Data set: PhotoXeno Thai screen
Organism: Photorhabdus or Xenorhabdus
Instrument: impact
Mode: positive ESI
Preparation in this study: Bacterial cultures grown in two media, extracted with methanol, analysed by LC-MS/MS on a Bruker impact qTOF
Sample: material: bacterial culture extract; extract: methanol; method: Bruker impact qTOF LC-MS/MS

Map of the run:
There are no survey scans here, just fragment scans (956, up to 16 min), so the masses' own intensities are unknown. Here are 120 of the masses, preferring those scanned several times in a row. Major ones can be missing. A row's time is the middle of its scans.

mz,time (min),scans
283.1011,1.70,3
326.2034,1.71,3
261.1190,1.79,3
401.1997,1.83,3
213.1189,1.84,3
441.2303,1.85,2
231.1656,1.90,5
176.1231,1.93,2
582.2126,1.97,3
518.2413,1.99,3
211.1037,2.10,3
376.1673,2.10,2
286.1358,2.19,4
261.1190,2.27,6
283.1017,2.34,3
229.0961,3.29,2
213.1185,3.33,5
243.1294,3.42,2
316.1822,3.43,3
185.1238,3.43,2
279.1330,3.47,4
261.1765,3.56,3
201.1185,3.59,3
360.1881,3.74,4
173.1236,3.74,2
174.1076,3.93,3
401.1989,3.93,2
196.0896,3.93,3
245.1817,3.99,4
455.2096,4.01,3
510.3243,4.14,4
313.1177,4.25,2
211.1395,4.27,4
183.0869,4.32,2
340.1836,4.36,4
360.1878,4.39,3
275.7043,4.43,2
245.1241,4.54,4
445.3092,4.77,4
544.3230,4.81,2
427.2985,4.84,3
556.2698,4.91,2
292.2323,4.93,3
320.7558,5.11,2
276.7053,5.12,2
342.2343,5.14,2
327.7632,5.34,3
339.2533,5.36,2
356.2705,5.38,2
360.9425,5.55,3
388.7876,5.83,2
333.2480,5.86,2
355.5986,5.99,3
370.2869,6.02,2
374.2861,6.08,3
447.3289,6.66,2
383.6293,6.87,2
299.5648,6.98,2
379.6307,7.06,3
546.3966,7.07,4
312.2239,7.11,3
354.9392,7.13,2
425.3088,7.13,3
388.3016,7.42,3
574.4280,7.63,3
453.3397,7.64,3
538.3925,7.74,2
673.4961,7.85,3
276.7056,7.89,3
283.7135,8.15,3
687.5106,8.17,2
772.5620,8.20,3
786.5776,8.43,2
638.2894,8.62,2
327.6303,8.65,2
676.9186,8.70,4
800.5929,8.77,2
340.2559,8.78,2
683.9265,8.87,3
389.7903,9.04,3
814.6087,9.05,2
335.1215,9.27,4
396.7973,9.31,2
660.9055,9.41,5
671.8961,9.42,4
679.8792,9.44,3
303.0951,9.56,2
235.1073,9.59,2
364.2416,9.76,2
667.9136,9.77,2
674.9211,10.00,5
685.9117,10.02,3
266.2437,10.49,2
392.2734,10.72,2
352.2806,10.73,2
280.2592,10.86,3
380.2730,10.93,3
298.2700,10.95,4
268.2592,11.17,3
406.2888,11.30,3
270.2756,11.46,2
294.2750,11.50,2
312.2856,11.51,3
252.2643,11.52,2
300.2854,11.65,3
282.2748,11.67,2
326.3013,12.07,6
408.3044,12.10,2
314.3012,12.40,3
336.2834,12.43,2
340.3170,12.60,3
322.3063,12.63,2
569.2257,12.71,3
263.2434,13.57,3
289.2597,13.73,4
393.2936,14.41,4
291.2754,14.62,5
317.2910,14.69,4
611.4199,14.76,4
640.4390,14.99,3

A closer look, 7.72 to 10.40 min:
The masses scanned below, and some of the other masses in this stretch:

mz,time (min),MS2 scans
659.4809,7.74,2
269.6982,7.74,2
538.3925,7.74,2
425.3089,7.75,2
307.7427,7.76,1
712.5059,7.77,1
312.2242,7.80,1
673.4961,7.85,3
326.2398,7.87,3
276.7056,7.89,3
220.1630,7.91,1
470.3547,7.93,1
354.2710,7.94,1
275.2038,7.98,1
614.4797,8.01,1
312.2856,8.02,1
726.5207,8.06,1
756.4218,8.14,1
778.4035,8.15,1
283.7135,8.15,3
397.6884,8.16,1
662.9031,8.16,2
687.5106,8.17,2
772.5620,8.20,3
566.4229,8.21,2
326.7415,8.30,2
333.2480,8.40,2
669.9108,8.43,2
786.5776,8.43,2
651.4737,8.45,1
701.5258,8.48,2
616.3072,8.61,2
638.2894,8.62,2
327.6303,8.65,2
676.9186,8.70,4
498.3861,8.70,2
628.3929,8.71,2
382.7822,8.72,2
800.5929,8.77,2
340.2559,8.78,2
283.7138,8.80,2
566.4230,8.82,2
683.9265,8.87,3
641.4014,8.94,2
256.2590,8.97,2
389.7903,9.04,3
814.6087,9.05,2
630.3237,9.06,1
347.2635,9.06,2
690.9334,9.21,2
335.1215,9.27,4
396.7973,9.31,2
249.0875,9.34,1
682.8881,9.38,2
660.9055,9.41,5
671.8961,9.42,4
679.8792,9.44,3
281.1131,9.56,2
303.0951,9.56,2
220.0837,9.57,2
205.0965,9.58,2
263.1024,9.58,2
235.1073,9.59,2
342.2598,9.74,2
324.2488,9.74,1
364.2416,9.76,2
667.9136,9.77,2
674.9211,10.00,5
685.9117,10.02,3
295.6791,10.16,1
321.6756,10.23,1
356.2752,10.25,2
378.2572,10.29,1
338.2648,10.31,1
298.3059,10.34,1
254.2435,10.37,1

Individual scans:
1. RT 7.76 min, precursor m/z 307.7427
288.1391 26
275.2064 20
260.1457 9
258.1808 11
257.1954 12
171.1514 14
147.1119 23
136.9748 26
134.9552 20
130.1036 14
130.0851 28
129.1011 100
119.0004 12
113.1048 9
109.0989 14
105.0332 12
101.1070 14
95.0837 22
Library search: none. Formula: undetermined. By mass alone: 101.1070 C5H13N2+.

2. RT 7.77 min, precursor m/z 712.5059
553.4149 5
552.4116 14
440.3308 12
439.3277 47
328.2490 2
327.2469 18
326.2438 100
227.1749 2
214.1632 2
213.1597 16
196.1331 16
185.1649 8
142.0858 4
[M+H]+ of C39H65N7O5; a weak lead is Rhabdopeptide J, CNC(C(=O)NC(C(=O)N(C)C(C(=O)N(C)C(C(=O)N(C)C(C(=O)NCCc1c[nH]c2ccccc12)C(C)C)C(C)C)C(C)C)C(C)C)C(C)C or something close to it. Confidence 0.51. Class: Carboxylic acids and derivatives.
Possible structures for C39H65N7O5 [M+H]+ (probability):
  Rhabdopeptide J, CNC(C(=O)NC(C(=O)N(C)C(C(=O)N(C)C(C(=O)N(C)C(C(=O)NCCc1c[nH]c2ccccc12)C(C)C)C(C)C)C(C)C)C(C)C)C(C)C, p=0.37
  CC(C)C(N)C(=O)N(C)C(C(=O)N(C)C(C(=O)N(C)C(C(=O)N(C)C(C(=O)NCCc1c[nH]c2ccccc12)C(C)C)C(C)C)C(C)C)C(C)C (in silico), p=0.03
  none of these, p=0.60
Peak assignments:
  m/z 213.1597 C11H21N2O2+
  m/z 196.1331 C11H18NO2+
  m/z 185.1649 C10H21N2O+

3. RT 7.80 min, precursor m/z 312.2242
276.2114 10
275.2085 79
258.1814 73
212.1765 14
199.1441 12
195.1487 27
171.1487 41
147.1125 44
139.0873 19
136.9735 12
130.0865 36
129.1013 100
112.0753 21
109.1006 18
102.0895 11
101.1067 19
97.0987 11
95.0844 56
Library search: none. Formula: undetermined. By mass alone: 101.1067 C5H13N2+, 97.0987 C7H13+.

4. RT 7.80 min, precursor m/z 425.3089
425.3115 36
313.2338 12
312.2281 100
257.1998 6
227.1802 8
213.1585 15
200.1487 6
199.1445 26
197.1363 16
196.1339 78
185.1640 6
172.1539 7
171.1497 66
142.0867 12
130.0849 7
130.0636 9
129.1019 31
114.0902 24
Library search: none. Formula candidates: C22H41N4O4+ 0.11.

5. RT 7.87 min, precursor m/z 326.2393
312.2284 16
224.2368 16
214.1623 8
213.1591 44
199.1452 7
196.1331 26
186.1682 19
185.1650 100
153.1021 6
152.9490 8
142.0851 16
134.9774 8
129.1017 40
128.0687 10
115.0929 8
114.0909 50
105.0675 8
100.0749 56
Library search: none. Formula candidates: C17H32N3O3+ 0.10.

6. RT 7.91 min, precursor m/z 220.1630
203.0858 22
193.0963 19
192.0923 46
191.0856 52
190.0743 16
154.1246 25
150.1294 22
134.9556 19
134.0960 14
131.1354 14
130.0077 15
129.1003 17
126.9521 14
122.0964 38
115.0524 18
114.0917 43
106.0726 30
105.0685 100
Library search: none. Formula: undetermined.

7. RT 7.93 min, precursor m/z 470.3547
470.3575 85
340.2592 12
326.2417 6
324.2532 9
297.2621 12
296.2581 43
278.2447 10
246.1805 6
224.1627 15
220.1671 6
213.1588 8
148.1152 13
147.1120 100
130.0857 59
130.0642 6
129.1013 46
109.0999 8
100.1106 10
Tentative composition C25H48N3O5+. Confidence 0.54.
Peak assignments:
  m/z 470.3575 C25H48N3O5+ precursor
  m/z 326.2417 C17H32N3O3+
  m/z 324.2532 C19H34NO3+
  m/z 296.2581 C18H34NO2+
  m/z 246.1805 C11H24N3O3+
  m/z 224.1627 C13H22NO2+
  m/z 220.1671 C14H22NO+
  m/z 213.1588 C11H21N2O2+
  m/z 147.1120 C6H15N2O2+
  m/z 130.0857 C6H12NO2+
  m/z 130.0642 C9H8N+
  m/z 109.0999 C8H13+
  m/z 100.1106 C6H14N+

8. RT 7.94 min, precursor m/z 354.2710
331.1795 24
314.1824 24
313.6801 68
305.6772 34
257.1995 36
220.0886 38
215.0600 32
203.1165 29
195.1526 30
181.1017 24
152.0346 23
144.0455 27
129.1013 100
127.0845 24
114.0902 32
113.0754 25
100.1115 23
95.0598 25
Tentative composition C19H36N3O3+. Possibly formed in the source. Much of the strong signal is not assigned to this ion.

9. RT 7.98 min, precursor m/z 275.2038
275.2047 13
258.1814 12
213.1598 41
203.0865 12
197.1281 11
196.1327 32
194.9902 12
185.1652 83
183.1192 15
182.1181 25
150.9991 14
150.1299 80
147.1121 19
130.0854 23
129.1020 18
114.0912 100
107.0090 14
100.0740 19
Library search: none. Formula: undetermined.

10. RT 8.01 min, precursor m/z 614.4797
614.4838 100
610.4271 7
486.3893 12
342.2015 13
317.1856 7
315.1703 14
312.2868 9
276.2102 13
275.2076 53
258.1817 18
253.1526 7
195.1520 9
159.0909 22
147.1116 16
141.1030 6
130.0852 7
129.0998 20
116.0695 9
Ion C32H64N5O6+, likely [M+H]+ of C32H63N5O6; structure open. This scan alone may not settle the call. Confidence 0.85.
Peak assignments:
  m/z 614.4838 C32H64N5O6+ precursor
  m/z 342.2015 C16H28N3O5+
  m/z 312.2868 C19H38NO2+
  m/z 253.1526 C13H21N2O3+
  m/z 159.0909 C10H11N2+
  m/z 147.1116 C6H15N2O2+
  m/z 141.1030 C7H13N2O+
  m/z 130.0852 C6H12NO2+
  m/z 116.0695 C5H10NO2+

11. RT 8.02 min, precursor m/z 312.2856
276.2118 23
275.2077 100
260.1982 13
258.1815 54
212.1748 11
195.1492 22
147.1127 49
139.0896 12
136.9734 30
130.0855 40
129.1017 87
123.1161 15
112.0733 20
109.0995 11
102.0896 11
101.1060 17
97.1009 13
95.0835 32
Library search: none. Formula: undetermined. By mass alone: 101.1060 C5H13N2+, 97.1009 C7H13+.

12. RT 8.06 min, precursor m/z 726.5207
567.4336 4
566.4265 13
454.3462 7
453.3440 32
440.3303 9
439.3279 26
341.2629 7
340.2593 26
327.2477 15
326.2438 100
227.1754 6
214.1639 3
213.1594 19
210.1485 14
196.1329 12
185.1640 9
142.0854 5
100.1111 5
Ion C40H68N7O5+, likely [M+H]+ of C40H67N7O5; structure open. Confidence 0.75.
Peak assignments:
  m/z 213.1594 C11H21N2O2+
  m/z 210.1485 C12H20NO2+
  m/z 196.1329 C11H18NO2+
  m/z 185.1640 C10H21N2O+
  m/z 142.0854 C7H12NO2+
  m/z 100.1111 C6H14N+

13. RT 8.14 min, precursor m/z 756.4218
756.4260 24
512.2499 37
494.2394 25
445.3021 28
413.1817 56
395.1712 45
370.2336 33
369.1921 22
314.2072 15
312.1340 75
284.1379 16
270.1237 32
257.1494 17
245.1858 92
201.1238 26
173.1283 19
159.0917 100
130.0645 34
[M+H]+ of C38H57N7O9; a weak lead is CCC(C)C1NC(=O)C(C(C)C)NC(=O)C(C(C)O)NC(=O)C(Cc2c[nH]c3ccccc23)NC(=O)C(NC(C)=O)C(C)OC(=O)C(CC(C)C)NC1=O or something close to it. Confidence 0.52. Class: Peptidomimetics.
Possible structures for C38H57N7O9 [M+H]+ (probability):
  CCC(C)C1NC(=O)C(C(C)C)NC(=O)C(C(C)O)NC(=O)C(Cc2c[nH]c3ccccc23)NC(=O)C(NC(C)=O)C(C)OC(=O)C(CC(C)C)NC1=O, p=0.38
  none of these, p=0.62
Peak assignments:
  m/z 756.4260 C38H58N7O9+ precursor
  m/z 512.2499 C26H34N5O6+
  m/z 284.1379 C16H18N3O2+
  m/z 201.1238 C9H17N2O3+
  m/z 173.1283 C8H17N2O2+
  m/z 159.0917 C10H11N2+
  m/z 130.0645 C9H8N+

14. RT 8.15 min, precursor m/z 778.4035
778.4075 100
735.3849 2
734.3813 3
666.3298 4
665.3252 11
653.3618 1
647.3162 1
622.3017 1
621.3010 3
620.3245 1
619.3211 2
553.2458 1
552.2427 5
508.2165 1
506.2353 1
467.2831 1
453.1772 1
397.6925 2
Comes out with scan 13, and together they fit one molecule, C38H57N7O9, as [M+H]+ there and [M+Na]+ here. The ion is then C38H57N7NaO9+.

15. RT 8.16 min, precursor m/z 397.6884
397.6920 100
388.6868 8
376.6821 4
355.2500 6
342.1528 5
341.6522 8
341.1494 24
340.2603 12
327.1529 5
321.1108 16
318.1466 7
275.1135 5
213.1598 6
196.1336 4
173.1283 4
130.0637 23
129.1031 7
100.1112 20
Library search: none. Formula: undetermined. By mass alone: 100.1112 C6H14N+.

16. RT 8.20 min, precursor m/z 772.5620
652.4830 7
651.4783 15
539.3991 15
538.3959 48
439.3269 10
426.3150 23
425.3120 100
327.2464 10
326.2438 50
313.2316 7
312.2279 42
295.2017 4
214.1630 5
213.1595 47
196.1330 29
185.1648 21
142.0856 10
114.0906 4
[M+H]+ of C42H73N7O6; a weak lead is CNC(C(=O)NC(C(=O)N(C)C(C(=O)NC(C(=O)N(C)C(C(=O)N(C)C(C(=O)NCCc1ccccc1)C(C)C)C(C)C)C(C)C)C(C)C)C(C)C)C(C)C or something close to it. Confidence 0.51. Class: Carboxylic acids and derivatives.
Possible structures for C42H73N7O6 [M+H]+ (probability):
  CNC(C(=O)NC(C(=O)N(C)C(C(=O)NC(C(=O)N(C)C(C(=O)N(C)C(C(=O)NCCc1ccccc1)C(C)C)C(C)C)C(C)C)C(C)C)C(C)C)C(C)C, p=0.15
  CC(C)C(N)C(=O)N(C)C(C(=O)NC(C(=O)N(C)C(C(=O)N(C)C(C(=O)N(C)C(C(=O)NCCc1ccccc1)C(C)C)C(C)C)C(C)C)C(C)C)C(C)C (in silico), p=0.05
  none of these, p=0.80
Peak assignments:
  m/z 213.1595 C11H21N2O2+
  m/z 196.1330 C11H18NO2+
  m/z 185.1648 C10H21N2O+
  m/z 142.0856 C7H12NO2+

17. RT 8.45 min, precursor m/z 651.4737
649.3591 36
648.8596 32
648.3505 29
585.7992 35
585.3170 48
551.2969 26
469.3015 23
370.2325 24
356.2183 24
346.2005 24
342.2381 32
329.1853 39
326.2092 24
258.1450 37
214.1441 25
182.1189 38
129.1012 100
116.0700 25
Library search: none. Formula: undetermined. By mass alone: 116.0700 C5H10NO2+.

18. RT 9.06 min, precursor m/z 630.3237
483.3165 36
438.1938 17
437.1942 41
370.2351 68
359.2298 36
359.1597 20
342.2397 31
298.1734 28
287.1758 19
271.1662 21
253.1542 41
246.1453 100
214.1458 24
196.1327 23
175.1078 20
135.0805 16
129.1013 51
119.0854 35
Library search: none. Formula: undetermined.

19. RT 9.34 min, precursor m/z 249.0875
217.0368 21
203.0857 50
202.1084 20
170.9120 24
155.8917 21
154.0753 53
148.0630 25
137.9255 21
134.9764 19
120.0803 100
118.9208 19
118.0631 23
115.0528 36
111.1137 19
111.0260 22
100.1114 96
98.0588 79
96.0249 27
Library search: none. Formula candidates: C9H17N2O4S+ 0.38. By mass alone: 100.1114 C6H14N+.

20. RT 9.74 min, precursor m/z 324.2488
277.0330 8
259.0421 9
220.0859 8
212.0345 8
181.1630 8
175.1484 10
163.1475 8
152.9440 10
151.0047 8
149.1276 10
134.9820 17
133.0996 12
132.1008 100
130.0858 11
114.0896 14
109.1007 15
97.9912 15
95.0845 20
Tentative composition C19H34NO3+. This scan alone may not settle the call. Confidence 0.76.
Peak assignments:
  m/z 175.1484 C13H19+
  m/z 163.1475 C12H19+
  m/z 133.0996 C10H13+
  m/z 132.1008 C6H14NO2+
  m/z 130.0858 C6H12NO2+
  m/z 114.0896 C6H12NO+
  m/z 109.1007 C8H13+
  m/z 95.0845 C7H11+

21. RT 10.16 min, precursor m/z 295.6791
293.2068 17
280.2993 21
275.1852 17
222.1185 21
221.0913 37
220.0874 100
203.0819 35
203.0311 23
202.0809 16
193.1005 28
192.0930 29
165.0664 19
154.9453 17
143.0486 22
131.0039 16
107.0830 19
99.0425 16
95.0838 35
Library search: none. Formula: undetermined.

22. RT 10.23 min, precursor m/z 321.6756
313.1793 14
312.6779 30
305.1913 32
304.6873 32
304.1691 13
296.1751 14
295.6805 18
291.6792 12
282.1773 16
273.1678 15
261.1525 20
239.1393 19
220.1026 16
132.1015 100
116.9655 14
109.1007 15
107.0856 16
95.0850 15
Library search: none. Formula: undetermined. By mass alone: 107.0856 C8H11+.

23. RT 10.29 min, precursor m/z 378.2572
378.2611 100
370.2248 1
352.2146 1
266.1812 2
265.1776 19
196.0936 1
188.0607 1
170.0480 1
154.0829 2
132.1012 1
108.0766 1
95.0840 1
Tentative composition C20H37NNaO4+. Another ion of the same compound would help confirm this. Confidence 0.55.
Peak assignments:
  m/z 378.2611 C20H37NNaO4+ precursor
  m/z 154.0829 C6H13NNaO2+

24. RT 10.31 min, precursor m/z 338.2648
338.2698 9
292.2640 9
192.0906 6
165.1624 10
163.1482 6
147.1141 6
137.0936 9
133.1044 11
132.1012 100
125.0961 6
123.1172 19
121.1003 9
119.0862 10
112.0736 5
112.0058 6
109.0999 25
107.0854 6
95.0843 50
Ion C20H36NO3+, likely [M+H]+ of C20H35NO3; structure open. Confidence 0.71.
Peak assignments:
  m/z 338.2698 C20H36NO3+ precursor
  m/z 292.2640 C19H34NO+ (loss of CH2O2)
  m/z 165.1624 C12H21+
  m/z 163.1482 C12H19+
  m/z 147.1141 C11H15+
  m/z 137.0936 C9H13O+
  m/z 132.1012 C6H14NO2+
  m/z 125.0961 C8H13O+
  m/z 123.1172 C9H15+
  m/z 121.1003 C9H13+
  m/z 119.0862 C9H11+
  m/z 112.0736 C6H10NO+
  m/z 109.0999 C8H13+
  m/z 107.0854 C8H11+
  m/z 95.0843 C7H11+

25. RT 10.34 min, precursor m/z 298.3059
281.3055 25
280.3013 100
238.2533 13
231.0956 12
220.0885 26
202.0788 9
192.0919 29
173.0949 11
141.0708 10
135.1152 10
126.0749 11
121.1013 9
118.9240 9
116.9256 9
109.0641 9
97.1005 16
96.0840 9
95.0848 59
Ion C19H40NO+, likely [M+H]+ of C19H39NO; structure open. This scan alone may not settle the call. Confidence 0.75.
Peak assignments:
  m/z 280.3013 C19H38N+ (loss of H2O)
  m/z 238.2533 C16H32N+ (loss of C3H8O)
  m/z 135.1152 C10H15+
  m/z 121.1013 C9H13+
  m/z 97.1005 C7H13+
  m/z 95.0848 C7H11+

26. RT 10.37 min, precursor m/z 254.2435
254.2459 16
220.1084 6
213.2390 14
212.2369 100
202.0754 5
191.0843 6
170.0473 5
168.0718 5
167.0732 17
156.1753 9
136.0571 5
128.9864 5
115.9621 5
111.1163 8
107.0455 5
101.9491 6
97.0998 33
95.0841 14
Ion C16H32NO+, likely [M+H]+ of C16H31NO; structure open. This scan alone may not settle the call. Confidence 0.77.
Peak assignments:
  m/z 254.2459 C16H32NO+ precursor
  m/z 212.2369 C14H30N+ (loss of C2H2O)
  m/z 156.1753 C10H22N+ (loss of C6H10O)
  m/z 111.1163 C8H15+
  m/z 97.0998 C7H13+
  m/z 95.0841 C7H11+

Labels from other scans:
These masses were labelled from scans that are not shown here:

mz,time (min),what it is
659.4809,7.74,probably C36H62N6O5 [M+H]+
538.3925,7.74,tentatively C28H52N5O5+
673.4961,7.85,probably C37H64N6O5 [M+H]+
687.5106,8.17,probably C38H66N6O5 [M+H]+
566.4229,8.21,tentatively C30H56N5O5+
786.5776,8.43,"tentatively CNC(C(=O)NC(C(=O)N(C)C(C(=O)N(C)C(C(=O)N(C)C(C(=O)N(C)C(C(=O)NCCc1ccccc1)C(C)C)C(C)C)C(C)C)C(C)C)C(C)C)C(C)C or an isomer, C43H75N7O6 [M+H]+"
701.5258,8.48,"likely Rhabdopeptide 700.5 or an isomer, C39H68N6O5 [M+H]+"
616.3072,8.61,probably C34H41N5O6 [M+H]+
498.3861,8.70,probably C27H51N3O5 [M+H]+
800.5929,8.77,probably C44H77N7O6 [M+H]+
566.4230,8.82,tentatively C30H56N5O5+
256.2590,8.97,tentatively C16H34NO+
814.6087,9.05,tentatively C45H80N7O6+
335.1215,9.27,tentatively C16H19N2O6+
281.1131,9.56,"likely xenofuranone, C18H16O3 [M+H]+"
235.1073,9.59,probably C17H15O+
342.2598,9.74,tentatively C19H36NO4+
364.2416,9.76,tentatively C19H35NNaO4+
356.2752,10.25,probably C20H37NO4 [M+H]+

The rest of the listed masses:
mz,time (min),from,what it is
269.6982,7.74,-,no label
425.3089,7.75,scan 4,no label
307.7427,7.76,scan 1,no label
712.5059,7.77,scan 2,"tentatively Rhabdopeptide J or an isomer, C39H65N7O5 [M+H]+"
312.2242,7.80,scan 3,no label
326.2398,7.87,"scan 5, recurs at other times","no label (perhaps background, or a peak's tail)"
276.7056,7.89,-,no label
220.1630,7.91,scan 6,no label
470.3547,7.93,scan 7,tentatively C25H48N3O5+
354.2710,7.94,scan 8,tentatively C19H36N3O3+ (the spectrum may be mixed)
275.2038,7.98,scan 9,no label
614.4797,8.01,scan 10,probably C32H63N5O6 [M+H]+
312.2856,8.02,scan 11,no label
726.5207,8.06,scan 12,probably C40H67N7O5 [M+H]+
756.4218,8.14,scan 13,"tentatively CCC(C)C1NC(=O)C(C(C)C)NC(=O)C(C(C)O)NC(=O)C(Cc2c[nH]c3ccccc23)NC(=O)C(NC(C)=O)C(C)OC(=O)C(CC(C)C)NC1=O or an isomer, C38H57N7O9 [M+H]+"
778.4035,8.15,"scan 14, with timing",probably [M+Na]+ of the molecule that gives 756.4218 (C38H57N7O9)
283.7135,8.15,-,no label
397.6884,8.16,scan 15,no label
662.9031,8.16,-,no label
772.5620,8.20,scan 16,"tentatively CNC(C(=O)NC(C(=O)N(C)C(C(=O)NC(C(=O)N(C)C(C(=O)N(C)C(C(=O)NCCc1ccccc1)C(C)C)C(C)C)C(C)C)C(C)C)C(C)C)C(C)C or an isomer, C42H73N7O6 [M+H]+"
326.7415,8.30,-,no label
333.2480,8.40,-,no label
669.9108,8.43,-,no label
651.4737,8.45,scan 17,no label
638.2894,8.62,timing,probably [M+Na]+ of the molecule that gives 616.3072 (C34H41N5O6)
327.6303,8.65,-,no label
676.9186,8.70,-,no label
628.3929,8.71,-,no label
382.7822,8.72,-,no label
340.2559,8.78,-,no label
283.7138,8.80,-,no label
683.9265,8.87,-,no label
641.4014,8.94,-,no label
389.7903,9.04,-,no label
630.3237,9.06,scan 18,no label
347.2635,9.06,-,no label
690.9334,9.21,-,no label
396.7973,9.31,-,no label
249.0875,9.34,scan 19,no label
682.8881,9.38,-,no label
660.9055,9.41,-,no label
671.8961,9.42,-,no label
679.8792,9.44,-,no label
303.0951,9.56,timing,probably [M+Na]+ of the molecule that gives 281.1131 (likely xenofuranone)
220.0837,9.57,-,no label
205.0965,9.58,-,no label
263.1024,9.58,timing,probably [M+H-H2O]+ of the molecule that gives 281.1131 (likely xenofuranone)
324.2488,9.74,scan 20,tentatively C19H34NO3+
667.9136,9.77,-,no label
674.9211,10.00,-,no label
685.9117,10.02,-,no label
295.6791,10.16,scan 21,no label
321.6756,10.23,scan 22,no label
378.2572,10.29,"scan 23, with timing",probably [M+Na]+ of the molecule that gives 356.2752 (C20H37NO4)
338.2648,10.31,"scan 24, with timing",probably [M+H-H2O]+ of the molecule that gives 356.2752 (C20H37NO4)
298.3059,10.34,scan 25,probably C19H39NO [M+H]+
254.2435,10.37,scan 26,probably C16H31NO [M+H]+

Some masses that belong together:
- At 8.14 min, 2 masses probably come from one molecule, tentatively CCC(C)C1NC(=O)C(C(C)C)NC(=O)C(C(C)O)NC(=O)C(Cc2c[nH]c3ccccc23)NC(=O)C(NC(C)=O)C(C)OC(=O)C(CC(C)C)NC1=O or an isomer (C38H57N7O9): 756.4218 [M+H]+ and 778.4035 [M+Na]+.
- At 8.61 min, 2 masses probably come from one molecule, C34H41N5O6: 616.3072 [M+H]+ and 638.2894 [M+Na]+.
- At 9.56 min, 3 masses probably come from one molecule, likely xenofuranone (C18H16O3): 281.1131 [M+H]+, 303.0951 [M+Na]+ and 263.1024 [M+H-H2O]+.
- At 10.25 min, 3 masses probably come from one molecule, C20H37NO4: 356.2752 [M+H]+, 378.2572 [M+Na]+ and 338.2648 [M+H-H2O]+.